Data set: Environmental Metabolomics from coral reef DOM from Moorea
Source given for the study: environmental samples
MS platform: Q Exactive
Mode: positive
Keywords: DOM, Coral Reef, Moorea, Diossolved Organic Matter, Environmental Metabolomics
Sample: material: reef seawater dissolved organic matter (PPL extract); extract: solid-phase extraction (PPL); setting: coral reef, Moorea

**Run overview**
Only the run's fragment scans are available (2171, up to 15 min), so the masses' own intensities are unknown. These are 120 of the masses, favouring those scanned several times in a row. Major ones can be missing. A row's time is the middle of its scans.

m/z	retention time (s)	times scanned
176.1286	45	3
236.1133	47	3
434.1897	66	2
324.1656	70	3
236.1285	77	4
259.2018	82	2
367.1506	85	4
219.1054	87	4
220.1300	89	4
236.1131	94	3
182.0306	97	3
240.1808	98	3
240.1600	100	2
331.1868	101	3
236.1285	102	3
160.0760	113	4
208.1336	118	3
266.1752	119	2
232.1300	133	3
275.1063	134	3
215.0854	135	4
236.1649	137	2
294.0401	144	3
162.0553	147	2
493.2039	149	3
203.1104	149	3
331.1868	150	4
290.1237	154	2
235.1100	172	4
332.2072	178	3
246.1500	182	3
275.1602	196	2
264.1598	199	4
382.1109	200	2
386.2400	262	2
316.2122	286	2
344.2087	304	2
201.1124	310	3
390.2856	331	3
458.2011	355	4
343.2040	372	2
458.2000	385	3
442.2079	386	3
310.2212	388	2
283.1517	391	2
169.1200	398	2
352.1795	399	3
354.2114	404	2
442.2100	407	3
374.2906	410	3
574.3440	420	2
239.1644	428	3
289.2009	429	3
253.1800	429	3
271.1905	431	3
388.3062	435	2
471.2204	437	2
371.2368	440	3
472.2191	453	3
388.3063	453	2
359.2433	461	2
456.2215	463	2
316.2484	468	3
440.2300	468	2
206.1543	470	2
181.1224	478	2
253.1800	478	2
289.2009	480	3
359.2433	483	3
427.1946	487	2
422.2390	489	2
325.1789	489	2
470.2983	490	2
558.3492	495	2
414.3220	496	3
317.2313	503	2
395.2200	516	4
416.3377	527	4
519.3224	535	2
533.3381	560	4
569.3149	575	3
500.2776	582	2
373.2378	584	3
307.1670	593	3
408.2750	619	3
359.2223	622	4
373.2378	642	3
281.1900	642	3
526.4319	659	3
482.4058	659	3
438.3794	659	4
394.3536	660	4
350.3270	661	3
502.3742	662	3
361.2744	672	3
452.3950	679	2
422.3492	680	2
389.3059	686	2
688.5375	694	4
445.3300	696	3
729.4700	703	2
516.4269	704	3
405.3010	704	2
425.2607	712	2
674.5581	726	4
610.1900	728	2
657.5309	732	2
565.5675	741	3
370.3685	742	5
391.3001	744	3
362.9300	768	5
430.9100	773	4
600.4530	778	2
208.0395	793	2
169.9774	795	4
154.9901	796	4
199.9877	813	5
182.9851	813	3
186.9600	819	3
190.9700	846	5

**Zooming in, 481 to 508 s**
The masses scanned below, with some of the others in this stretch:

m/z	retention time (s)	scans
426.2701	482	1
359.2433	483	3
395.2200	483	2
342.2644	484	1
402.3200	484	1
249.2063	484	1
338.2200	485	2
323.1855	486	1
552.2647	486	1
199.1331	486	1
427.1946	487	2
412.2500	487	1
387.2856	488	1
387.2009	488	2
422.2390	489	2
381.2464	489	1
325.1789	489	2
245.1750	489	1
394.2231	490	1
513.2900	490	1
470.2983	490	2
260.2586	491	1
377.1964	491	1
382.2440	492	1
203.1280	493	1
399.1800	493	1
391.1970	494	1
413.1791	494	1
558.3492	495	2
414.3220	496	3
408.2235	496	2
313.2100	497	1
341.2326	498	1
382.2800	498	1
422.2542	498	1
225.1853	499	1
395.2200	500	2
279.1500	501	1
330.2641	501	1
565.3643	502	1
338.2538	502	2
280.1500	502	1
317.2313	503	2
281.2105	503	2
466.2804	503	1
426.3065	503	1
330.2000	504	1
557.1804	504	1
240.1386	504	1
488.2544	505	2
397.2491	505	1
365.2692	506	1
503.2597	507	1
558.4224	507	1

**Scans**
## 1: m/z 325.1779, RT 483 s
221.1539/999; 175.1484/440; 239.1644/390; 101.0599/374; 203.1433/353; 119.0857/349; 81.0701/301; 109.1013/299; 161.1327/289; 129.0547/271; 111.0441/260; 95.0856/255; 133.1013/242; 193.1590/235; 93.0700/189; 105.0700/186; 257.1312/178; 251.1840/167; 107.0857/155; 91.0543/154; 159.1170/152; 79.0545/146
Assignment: Small ions: 161.1327 C12H17+, 159.1170 C12H15+, 133.1013 C10H13+, 129.0547 C6H9O3+, 119.0857 C9H11+, 111.0441 C6H7O2+, 109.1013 C8H13+, 107.0857 C8H11+, 105.0700 C8H9+, 101.0599 C5H9O2+, 95.0856 C7H11+, 93.0700 C7H9+, 91.0543 C7H7+, 81.0701 C6H9+, 79.0545 C6H7+. Formula candidates: C14H30O6P+ 0.37; C19H26NaO3+ 0.13.

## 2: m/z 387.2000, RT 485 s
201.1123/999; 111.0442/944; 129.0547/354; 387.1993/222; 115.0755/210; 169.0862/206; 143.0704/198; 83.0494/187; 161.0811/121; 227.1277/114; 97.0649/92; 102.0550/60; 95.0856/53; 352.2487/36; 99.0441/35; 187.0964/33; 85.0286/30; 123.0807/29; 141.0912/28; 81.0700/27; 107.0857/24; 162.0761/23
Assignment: Tentative composition C19H31O8+. Estimated probability 0.85.
Peak formulas, by exact mass:
- 83.0494: C5H7O+
- 95.0856: C7H11+
- 97.0649: C6H9O+
- 111.0442: C6H7O2+
- 115.0755: C6H11O2+
- 129.0547: C6H9O3+
- 143.0704: C7H11O3+
- 161.0811: C7H13O4+
- 169.0862: C9H13O3+
- 201.1123: C10H17O4+ (loss of C9H14O4)
- 227.1277: C12H19O4+ (loss of C7H12O4)
- 387.1993: precursor

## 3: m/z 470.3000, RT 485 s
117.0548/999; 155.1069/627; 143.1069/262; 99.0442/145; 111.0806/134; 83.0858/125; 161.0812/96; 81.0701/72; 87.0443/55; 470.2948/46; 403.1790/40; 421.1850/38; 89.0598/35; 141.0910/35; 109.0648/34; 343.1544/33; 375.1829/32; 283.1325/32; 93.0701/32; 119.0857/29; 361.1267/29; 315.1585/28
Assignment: Small ions: 161.0812 C7H13O4+, 155.1069 C9H15O2+, 143.1069 C8H15O2+, 117.0548 C5H9O3+, 111.0806 C7H11O+, 99.0442 C5H7O2+, 87.0443 C4H7O2+, 83.0858 C6H11+, 81.0701 C6H9+.

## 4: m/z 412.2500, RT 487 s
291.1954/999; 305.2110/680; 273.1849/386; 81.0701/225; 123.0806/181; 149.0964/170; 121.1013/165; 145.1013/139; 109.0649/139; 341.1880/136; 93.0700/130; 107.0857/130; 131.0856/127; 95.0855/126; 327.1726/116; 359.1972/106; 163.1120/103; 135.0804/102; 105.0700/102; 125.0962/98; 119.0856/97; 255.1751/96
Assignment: Small ions: 163.1120 C11H15O+, 149.0964 C10H13O+, 145.1013 C11H13+, 135.0804 C9H11O+, 131.0856 C10H11+, 125.0962 C8H13O+, 123.0806 C8H11O+, 121.1013 C9H13+, 119.0856 C9H11+, 109.0649 C7H9O+, 107.0857 C8H11+, 105.0700 C8H9+, 95.0855 C7H11+, 93.0700 C7H9+, 81.0701 C6H9+. Formula candidates: C25H34NO4+ 0.18.

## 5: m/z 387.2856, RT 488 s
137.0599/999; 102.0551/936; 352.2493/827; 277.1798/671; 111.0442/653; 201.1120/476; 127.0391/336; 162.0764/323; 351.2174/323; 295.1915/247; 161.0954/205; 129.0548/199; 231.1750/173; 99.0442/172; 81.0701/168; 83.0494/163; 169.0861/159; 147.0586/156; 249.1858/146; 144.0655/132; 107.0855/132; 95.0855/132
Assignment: Precursor loses H2O + NH3 to 352.2493. Small ions: 162.0764 C6H12NO4+, 144.0655 C6H10NO3+, 129.0548 C6H9O3+, 127.0391 C6H7O3+, 111.0442 C6H7O2+, 107.0855 C8H11+, 102.0551 C4H8NO2+, 99.0442 C5H7O2+, 95.0855 C7H11+, 83.0494 C5H7O+, 81.0701 C6H9+. Formula candidates: C20H39N2O5+ 0.45.

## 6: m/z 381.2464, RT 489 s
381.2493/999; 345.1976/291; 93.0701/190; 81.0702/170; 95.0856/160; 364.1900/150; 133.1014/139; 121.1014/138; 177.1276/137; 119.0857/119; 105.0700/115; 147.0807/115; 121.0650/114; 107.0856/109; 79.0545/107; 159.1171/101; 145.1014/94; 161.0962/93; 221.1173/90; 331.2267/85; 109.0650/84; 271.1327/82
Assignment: Small ions: 159.1171 C12H15+, 145.1014 C11H13+, 133.1014 C10H13+, 121.1014 C9H13+, 121.0650 C8H9O+, 119.0857 C9H11+, 109.0650 C7H9O+, 107.0856 C8H11+, 105.0700 C8H9+, 95.0856 C7H11+, 93.0701 C7H9+, 81.0702 C6H9+, 79.0545 C6H7+.

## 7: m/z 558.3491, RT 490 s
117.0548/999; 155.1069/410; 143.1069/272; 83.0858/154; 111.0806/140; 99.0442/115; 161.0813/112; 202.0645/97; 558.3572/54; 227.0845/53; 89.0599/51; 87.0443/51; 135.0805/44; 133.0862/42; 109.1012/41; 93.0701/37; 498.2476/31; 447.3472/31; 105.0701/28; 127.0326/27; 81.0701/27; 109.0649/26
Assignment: Likely formula C25H48O12 ([M+NH4]+, ion C25H52NO12+). Estimated probability 0.95. Class: Carboxylic acids and derivatives.
Peak formulas, by exact mass:
- 83.0858: C6H11+
- 87.0443: C4H7O2+
- 89.0599: C4H9O2+
- 99.0442: C5H7O2+
- 109.1012: C8H13+
- 111.0806: C7H11O+
- 117.0548: C5H9O3+
- 133.0862: C6H13O3+
- 135.0805: C9H11O+
- 143.1069: C8H15O2+
- 155.1069: C9H15O2+
- 161.0813: C7H13O4+
- 202.0645: C15H8N+

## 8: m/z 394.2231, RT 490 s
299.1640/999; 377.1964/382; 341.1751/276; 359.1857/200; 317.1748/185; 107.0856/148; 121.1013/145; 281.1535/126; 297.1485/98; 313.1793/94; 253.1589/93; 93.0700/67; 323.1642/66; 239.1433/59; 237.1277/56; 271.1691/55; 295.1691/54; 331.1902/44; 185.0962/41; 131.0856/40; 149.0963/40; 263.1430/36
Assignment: Likely formula C21H28O6 ([M+NH4]+, ion C21H32NO6+). Estimated probability 1.00.
Peak formulas, by exact mass:
- 93.0700: C7H9+
- 107.0856: C8H11+
- 121.1013: C9H13+
- 131.0856: C10H11+
- 185.0962: C13H13O+
- 253.1589: C18H21O+
- 271.1691: C18H23O2+ (loss of C3H9NO4)
- 281.1535: C19H21O2+
- 295.1691: C20H23O2+
- 297.1485: C19H21O3+
- 299.1640: C19H23O3+
- 313.1793: C20H25O3+
- 317.1748: C19H25O4+ (loss of C2H7NO2)
- 323.1642: C21H23O3+
- 331.1902: C20H27O4+ (loss of CH5NO2)
- 341.1751: C21H25O4+ (loss of 2 H2O + NH3)
- 359.1857: C21H27O5+ (loss of H2O + NH3)
- 377.1964: C21H29O6+ (loss of NH3)

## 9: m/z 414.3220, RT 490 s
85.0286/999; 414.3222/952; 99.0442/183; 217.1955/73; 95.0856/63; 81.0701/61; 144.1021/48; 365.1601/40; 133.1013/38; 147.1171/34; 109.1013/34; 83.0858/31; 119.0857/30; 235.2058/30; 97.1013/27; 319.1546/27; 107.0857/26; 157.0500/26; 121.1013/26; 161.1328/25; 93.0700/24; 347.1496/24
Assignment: Fragments are those of a acylcarnitine. Mass fits CAR 16:1;O, C23H43NO5, as [M+H]+.
Peak formulas, by exact mass:
- 81.0701: C6H9+
- 85.0286: C4H5O2+
- 95.0856: C7H11+
- 99.0442: C5H7O2+
- 144.1021: C7H14NO2+
- 217.1955: C16H25+
- 414.3222: precursor

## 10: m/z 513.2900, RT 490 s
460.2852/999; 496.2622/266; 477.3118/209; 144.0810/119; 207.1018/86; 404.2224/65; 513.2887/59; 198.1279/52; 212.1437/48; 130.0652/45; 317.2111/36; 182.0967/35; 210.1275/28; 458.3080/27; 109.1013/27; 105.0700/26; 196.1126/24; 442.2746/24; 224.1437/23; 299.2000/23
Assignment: Precursor loses NH3 to 496.2622. Formula candidates: C28H41N4O3S+ 0.67. Assuming C28H41N4O3S+: assigned ions: 496.2622 C28H38N3O3S+, 404.2224 C26H30NO3+, 212.1437 C15H18N+, 207.1018 C12H15O3+, 198.1279 C14H16N+, 144.0810 C10H10N+, 130.0652 C9H8N+.

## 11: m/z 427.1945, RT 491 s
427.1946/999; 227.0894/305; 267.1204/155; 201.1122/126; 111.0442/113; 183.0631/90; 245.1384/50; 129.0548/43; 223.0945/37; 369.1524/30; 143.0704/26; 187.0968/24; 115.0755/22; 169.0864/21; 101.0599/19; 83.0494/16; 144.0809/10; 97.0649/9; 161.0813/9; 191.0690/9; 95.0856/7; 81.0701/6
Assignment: Likely formula C19H32O9 ([M+Na]+, ion C19H32NaO9+). Estimated probability 0.97.
Peak formulas, by exact mass:
- 83.0494: C5H7O+
- 101.0599: C5H9O2+
- 111.0442: C6H7O2+
- 115.0755: C6H11O2+
- 129.0548: C6H9O3+
- 143.0704: C7H11O3+
- 169.0864: C9H13O3+
- 183.0631: C7H12NaO4+
- 187.0968: C9H15O4+
- 201.1122: C10H17O4+
- 223.0945: C10H16NaO4+
- 227.0894: C9H16NaO5+
- 245.1384: C12H21O5+ (loss of C7H11NaO4)
- 267.1204: C12H20NaO5+ (loss of C7H12O4)
- 369.1524: C16H26NaO8+ (loss of C3H6O)
- 427.1946: precursor

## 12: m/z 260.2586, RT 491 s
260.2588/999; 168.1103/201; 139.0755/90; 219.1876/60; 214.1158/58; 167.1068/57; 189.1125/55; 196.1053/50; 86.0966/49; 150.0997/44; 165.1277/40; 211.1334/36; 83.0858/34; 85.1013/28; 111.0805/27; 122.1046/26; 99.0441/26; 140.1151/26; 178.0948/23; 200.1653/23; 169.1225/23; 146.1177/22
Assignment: Small ions: 146.1177 C7H16NO2+, 86.0966 C5H12N+, 85.1013 C6H13+.

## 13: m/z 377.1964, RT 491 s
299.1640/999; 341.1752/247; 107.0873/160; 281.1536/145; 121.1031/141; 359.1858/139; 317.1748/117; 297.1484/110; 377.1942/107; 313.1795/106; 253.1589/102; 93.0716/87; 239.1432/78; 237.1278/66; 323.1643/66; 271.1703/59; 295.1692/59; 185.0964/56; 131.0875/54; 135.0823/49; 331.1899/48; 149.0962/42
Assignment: Appears at about the same time as scan 8, and together they fit one molecule, C21H28O6, as [M+NH4]+ there and [M+H]+ here. That would make the ion C21H29O6+.
Peak formulas, by exact mass:
- 149.0962: C10H13O+
- 185.0964: C13H13O+ (loss of C8H16O5)
- 239.1432: C17H19O+ (loss of C4H10O5)
- 253.1589: C18H21O+ (loss of C3H8O5)
- 271.1703: C18H23O2+ (loss of C3H6O4)
- 281.1536: C19H21O2+
- 295.1692: C20H23O2+
- 297.1484: C19H21O3+
- 299.1640: C19H23O3+ (loss of C2H6O3)
- 313.1795: C20H25O3+ (loss of CH2O2 + H2O)
- 317.1748: C19H25O4+ (loss of C2H4O2)
- 323.1643: C21H23O3+ (loss of 3 H2O)
- 331.1899: C20H27O4+ (loss of CH2O2)
- 341.1752: C21H25O4+ (loss of 2 H2O)
- 359.1858: C21H27O5+ (loss of H2O)
- 377.1942: precursor

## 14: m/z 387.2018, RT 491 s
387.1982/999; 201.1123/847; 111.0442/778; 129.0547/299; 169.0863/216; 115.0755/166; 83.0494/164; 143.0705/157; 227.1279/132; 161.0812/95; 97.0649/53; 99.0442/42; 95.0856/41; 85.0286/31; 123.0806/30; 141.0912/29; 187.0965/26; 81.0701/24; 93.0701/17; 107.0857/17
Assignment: Comes out with scan 11, and together they fit one molecule, C19H32O9, as [M+Na]+ there and [M+H-H2O]+ here. Going by this scan only: Formula candidates: C19H31O8+ 0.89. Assuming C19H31O8+: assigned ions: 227.1279 C12H19O4+, 201.1123 C10H17O4+, 169.0863 C9H13O3+, 161.0812 C7H13O4+, 143.0705 C7H11O3+, 129.0547 C6H9O3+, 115.0755 C6H11O2+, 111.0442 C6H7O2+, 99.0442 C5H7O2+, 97.0649 C6H9O+, 95.0856 C7H11+, 83.0494 C5H7O+.

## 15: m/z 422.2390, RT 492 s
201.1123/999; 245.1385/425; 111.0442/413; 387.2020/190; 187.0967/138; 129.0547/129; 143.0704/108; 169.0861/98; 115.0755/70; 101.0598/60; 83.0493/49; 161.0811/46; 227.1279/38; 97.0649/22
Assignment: Comes out with scan 11, and the two masses fit one molecule, C19H32O9, as [M+Na]+ there and [M+NH4]+ here. So this ion is probably C19H36NO9+.
Peak formulas, by exact mass:
- 83.0493: C5H7O+
- 101.0598: C5H9O2+
- 111.0442: C6H7O2+
- 115.0755: C6H11O2+
- 129.0547: C6H9O3+
- 143.0704: C7H11O3+
- 161.0811: C7H13O4+
- 169.0861: C9H13O3+
- 187.0967: C9H15O4+
- 201.1123: C10H17O4+
- 245.1385: C12H21O5+ (loss of C7H15NO4)
- 387.2020: C19H31O8+ (loss of H2O + NH3)

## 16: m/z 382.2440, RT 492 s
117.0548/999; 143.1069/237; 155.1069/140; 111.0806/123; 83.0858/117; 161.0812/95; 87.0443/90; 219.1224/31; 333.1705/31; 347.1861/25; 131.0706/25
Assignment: Likely formula C17H32O8 ([M+NH4]+, ion C17H36NO8+). Estimated probability 0.94. Class: Carboxylic acids and derivatives.
Peak formulas, by exact mass:
- 83.0858: C6H11+
- 87.0443: C4H7O2+
- 111.0806: C7H11O+
- 117.0548: C5H9O3+
- 143.1069: C8H15O2+
- 155.1069: C9H15O2+
- 161.0812: C7H13O4+

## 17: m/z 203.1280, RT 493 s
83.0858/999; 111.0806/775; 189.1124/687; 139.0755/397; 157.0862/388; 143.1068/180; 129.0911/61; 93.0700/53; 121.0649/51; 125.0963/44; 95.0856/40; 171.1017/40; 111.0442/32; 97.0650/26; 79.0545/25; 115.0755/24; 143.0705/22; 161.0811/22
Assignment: Likely formula C10H18O4 ([M+H]+, ion C10H19O4+). Estimated probability 0.99. Class: Fatty Acyls.
Peak formulas, by exact mass:
- 83.0858: C6H11+ (loss of C4H8O4)
- 93.0700: C7H9+
- 111.0806: C7H11O+ (loss of C3H8O3)
- 121.0649: C8H9O+
- 125.0963: C8H13O+ (loss of C2H6O3)
- 129.0911: C7H13O2+ (loss of C3H6O2)
- 139.0755: C8H11O2+
- 143.1068: C8H15O2+ (loss of C2H4O2)
- 157.0862: C8H13O3+ (loss of C2H6O)
- 189.1124: C9H17O4+ (loss of CH2)
Ranked candidates for C10H18O4 [M+H]+:
- 18% 8-ethoxy-8-oxooctanoic acid, CCOC(=O)CCCCCCC(=O)O
- 13% Dimethyl suberate, COC(=O)CCCCCCC(=O)OC
- 9% Sebacic acid, O=C(O)CCCCCCCCC(=O)O
- 8% COC(=O)CCCCCCCC(=O)O
- 52% none of these

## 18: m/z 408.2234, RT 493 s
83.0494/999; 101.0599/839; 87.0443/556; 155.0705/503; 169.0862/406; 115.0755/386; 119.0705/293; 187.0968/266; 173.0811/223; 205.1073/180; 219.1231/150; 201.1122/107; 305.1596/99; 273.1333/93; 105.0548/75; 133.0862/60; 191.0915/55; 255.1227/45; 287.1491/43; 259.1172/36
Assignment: Likely formula C18H30O9 ([M+NH4]+, ion C18H34NO9+). Estimated probability 1.00. Class: Carboxylic acids and derivatives.
Peak formulas, by exact mass:
- 83.0494: C5H7O+
- 87.0443: C4H7O2+
- 101.0599: C5H9O2+
- 105.0548: C4H9O3+
- 115.0755: C6H11O2+
- 119.0705: C5H11O3+
- 133.0862: C6H13O3+
- 155.0705: C8H11O3+
- 169.0862: C9H13O3+
- 173.0811: C8H13O4+
- 187.0968: C9H15O4+
- 191.0915: C8H15O5+
- 201.1122: C10H17O4+
- 205.1073: C9H17O5+
- 219.1231: C10H19O5+ (loss of C8H15NO4)
- 273.1333: C13H21O6+ (loss of C5H13NO3)
- 287.1491: C14H23O6+ (loss of C4H11NO3)
- 305.1596: C14H25O7+ (loss of C4H9NO2)

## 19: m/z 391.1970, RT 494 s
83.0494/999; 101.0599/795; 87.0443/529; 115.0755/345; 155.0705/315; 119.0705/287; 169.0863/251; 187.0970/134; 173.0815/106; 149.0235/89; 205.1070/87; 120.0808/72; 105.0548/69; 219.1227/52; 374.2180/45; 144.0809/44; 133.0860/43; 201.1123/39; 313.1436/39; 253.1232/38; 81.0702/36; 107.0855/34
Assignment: Comes out with scan 18, and the two masses fit one molecule, C18H30O9, as [M+NH4]+ there and [M+H]+ here. So this ion is probably C18H31O9+.
Peak formulas, by exact mass:
- 83.0494: C5H7O+
- 87.0443: C4H7O2+
- 101.0599: C5H9O2+
- 105.0548: C4H9O3+
- 115.0755: C6H11O2+
- 119.0705: C5H11O3+
- 133.0860: C6H13O3+
- 149.0235: C8H5O3+
- 155.0705: C8H11O3+
- 169.0863: C9H13O3+
- 173.0815: C8H13O4+
- 187.0970: C9H15O4+
- 205.1070: C9H17O5+ (loss of C9H14O4)
- 219.1227: C10H19O5+ (loss of C8H12O4)

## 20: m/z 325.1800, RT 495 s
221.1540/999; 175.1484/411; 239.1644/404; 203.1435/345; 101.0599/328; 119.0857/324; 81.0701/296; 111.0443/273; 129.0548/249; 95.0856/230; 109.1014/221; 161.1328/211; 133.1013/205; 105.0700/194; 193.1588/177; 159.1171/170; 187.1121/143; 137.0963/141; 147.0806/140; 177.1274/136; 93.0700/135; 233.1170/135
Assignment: Tentative composition C21H25O3+. This scan alone may not settle the call. Estimated probability 0.87.
Peak formulas, by exact mass:
- 81.0701: C6H9+
- 93.0700: C7H9+
- 95.0856: C7H11+
- 101.0599: C5H9O2+
- 105.0700: C8H9+
- 109.1014: C8H13+
- 111.0443: C6H7O2+
- 119.0857: C9H11+
- 129.0548: C6H9O3+ (loss of C15H16)
- 133.1013: C10H13+ (loss of C11H12O3)
- 137.0963: C9H13O+ (loss of C12H12O2)
- 147.0806: C10H11O+ (loss of C11H14O2)
- 159.1171: C12H15+ (loss of C9H10O3)
- 161.1328: C12H17+ (loss of C9H8O3)
- 175.1484: C13H19+ (loss of C8H6O3)
- 177.1274: C12H17O+ (loss of C9H8O2)
- 187.1121: C13H15O+ (loss of C8H10O2)
- 193.1588: C13H21O+ (loss of C8H4O2)
- 203.1435: C14H19O+ (loss of C7H6O2)
- 221.1540: C14H21O2+ (loss of C7H4O)
- 233.1170: C14H17O3+ (loss of C7H8)

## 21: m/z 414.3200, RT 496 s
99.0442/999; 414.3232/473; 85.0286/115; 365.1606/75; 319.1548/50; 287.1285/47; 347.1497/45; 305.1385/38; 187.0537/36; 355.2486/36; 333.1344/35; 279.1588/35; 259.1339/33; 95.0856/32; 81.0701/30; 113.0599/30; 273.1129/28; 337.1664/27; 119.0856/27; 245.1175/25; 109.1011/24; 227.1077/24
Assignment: Tentative composition C23H44NO5+. Estimated probability 0.84.
Peak formulas, by exact mass:
- 85.0286: C4H5O2+
- 99.0442: C5H7O2+
- 414.3232: precursor

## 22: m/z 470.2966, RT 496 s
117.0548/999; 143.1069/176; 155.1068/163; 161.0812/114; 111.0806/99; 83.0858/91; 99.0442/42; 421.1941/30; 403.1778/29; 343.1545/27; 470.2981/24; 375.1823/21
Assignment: Likely formula C21H40O10 ([M+NH4]+, ion C21H44NO10+). Estimated probability 0.97.
Peak formulas, by exact mass:
- 83.0858: C6H11+
- 99.0442: C5H7O2+
- 111.0806: C7H11O+
- 117.0548: C5H9O3+
- 143.1069: C8H15O2+
- 155.1068: C9H15O2+
- 161.0812: C7H13O4+
- 470.2981: precursor

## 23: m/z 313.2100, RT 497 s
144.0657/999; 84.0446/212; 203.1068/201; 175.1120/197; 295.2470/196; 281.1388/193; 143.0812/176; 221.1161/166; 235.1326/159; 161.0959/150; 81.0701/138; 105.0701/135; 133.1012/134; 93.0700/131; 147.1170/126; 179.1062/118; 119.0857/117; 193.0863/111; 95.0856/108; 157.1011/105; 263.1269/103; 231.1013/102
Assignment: Small ions: 143.0812 C6H11N2O2+, 105.0701 C8H9+, 95.0856 C7H11+, 93.0700 C7H9+, 84.0446 C4H6NO+, 81.0701 C6H9+.

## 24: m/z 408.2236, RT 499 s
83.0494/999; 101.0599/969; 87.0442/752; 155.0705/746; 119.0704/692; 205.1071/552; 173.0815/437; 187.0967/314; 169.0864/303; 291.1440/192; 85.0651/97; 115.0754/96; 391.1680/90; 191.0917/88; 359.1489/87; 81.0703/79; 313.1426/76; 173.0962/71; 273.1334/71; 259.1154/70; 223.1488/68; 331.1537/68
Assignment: Likely formula C18H30O9 ([M+NH4]+, ion C18H34NO9+). Estimated probability 0.96. Class: Carboxylic acids and derivatives.
Peak formulas, by exact mass:
- 81.0703: C6H9+
- 83.0494: C5H7O+
- 85.0651: C5H9O+
- 87.0442: C4H7O2+
- 101.0599: C5H9O2+
- 115.0754: C6H11O2+
- 119.0704: C5H11O3+
- 155.0705: C8H11O3+
- 169.0864: C9H13O3+
- 173.0815: C8H13O4+
- 173.0962: C12H13O+
- 187.0967: C9H15O4+
- 191.0917: C8H15O5+
- 205.1071: C9H17O5+
- 223.1488: C17H19+
- 273.1334: C13H21O6+ (loss of C5H13NO3)
- 291.1440: C13H23O7+ (loss of C5H11NO2)

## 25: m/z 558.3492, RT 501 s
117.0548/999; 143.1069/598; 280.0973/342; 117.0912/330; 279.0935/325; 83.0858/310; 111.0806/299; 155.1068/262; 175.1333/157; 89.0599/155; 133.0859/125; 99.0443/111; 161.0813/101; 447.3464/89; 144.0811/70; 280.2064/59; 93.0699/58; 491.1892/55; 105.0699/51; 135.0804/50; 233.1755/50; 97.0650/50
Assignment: Likely formula C25H48O12 ([M+NH4]+, ion C25H52NO12+). Estimated probability 0.95. Class: Carboxylic acids and derivatives.
Peak formulas, by exact mass:
- 83.0858: C6H11+
- 89.0599: C4H9O2+
- 93.0699: C7H9+
- 97.0650: C6H9O+
- 99.0443: C5H7O2+
- 105.0699: C8H9+
- 111.0806: C7H11O+
- 117.0548: C5H9O3+
- 117.0912: C6H13O2+
- 133.0859: C6H13O3+
- 135.0804: C9H11O+
- 143.1069: C8H15O2+
- 155.1068: C9H15O2+
- 161.0813: C7H13O4+
- 175.1333: C9H19O3+
- 233.1755: C12H25O4+
- 280.2064: C20H26N+

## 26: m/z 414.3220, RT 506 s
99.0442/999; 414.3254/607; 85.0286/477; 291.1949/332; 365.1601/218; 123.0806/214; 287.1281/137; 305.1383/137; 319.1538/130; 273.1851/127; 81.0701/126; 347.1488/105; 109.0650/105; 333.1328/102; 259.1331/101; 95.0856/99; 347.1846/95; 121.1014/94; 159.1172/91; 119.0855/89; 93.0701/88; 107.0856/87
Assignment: Small ions: 159.1172 C12H15+, 123.0806 C8H11O+, 121.1014 C9H13+, 119.0855 C9H11+, 109.0650 C7H9O+, 107.0856 C8H11+, 99.0442 C5H7O2+, 95.0856 C7H11+, 93.0701 C7H9+, 85.0286 C4H5O2+, 81.0701 C6H9+. Formula candidates: C23H44NO5+ 0.16.

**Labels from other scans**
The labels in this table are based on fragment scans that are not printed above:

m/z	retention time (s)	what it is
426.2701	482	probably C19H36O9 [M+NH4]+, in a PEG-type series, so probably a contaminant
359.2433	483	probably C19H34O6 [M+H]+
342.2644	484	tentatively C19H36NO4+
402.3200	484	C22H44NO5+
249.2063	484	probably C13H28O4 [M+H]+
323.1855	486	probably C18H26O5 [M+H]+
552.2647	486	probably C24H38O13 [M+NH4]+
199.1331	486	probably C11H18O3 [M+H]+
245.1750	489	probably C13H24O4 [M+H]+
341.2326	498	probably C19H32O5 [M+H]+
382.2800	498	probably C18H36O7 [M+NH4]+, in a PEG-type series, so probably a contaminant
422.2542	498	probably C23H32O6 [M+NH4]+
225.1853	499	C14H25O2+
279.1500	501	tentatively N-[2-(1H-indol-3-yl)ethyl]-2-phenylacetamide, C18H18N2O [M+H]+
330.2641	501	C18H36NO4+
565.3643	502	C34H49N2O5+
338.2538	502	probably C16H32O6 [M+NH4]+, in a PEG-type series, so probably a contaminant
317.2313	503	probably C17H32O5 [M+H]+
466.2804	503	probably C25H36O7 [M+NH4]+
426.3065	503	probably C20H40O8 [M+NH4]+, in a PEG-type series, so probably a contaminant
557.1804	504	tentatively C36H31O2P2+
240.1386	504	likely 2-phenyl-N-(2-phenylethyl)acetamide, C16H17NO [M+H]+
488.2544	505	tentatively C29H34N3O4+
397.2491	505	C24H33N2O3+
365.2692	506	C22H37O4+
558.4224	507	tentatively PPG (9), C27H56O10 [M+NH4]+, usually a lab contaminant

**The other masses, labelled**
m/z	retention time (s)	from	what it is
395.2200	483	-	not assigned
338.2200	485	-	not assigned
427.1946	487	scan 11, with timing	probably [M+Na]+ of the molecule that gives 422.2390 (C19H32O9)
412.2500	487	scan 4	not assigned
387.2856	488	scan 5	not assigned
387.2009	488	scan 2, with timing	tentatively C19H31O8+, though it may just be [M+Na]+ of the molecule that gives 382.2440 (C17H32O8)
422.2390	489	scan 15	probably C19H32O9 [M+NH4]+
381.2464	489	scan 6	not assigned
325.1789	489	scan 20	tentatively C21H25O3+
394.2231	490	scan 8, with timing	probably [M+NH4]+ of the molecule that gives 377.1964 (C21H28O6)
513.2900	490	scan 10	not assigned
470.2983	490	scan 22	probably C21H40O10 [M+NH4]+, in a PEG-type series, so probably a contaminant
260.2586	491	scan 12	not assigned
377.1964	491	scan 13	probably C21H28O6 [M+H]+
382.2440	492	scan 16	probably C17H32O8 [M+NH4]+, in a PEG-type series, so probably a contaminant
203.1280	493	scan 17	probably C10H18O4 [M+H]+
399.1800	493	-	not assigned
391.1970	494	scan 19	probably C18H30O9 [M+H]+
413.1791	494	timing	probably [M+Na]+ of the molecule that gives 391.1970 (C18H30O9)
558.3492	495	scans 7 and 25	probably C25H48O12 [M+NH4]+, in a PEG-type series, so probably a contaminant
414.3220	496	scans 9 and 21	CAR 16:1;O, C23H43NO5 [M+H]+
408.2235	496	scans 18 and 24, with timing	probably [M+NH4]+ of the molecule that gives 391.1970 (C18H30O9)
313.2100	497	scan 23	not assigned
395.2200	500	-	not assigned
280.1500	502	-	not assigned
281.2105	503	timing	probably [M+H-2H2O]+ of the molecule that gives 317.2313 (C17H32O5)
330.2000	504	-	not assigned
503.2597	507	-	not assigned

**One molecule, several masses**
- At 489 s, 2 masses probably come from one molecule, C19H32O9: 422.2390 [M+NH4]+ and 427.1946 [M+Na]+.
- At 491 s, 2 masses probably come from one molecule, C21H28O6: 377.1964 [M+H]+ and 394.2231 [M+NH4]+.
- At 494 s, 3 masses probably come from one molecule, C18H30O9: 391.1970 [M+H]+, 413.1791 [M+Na]+ and 408.2235 [M+NH4]+.
- At 503 s, 2 masses probably come from one molecule, C17H32O5: 317.2313 [M+H]+ and 281.2105 [M+H-2H2O]+.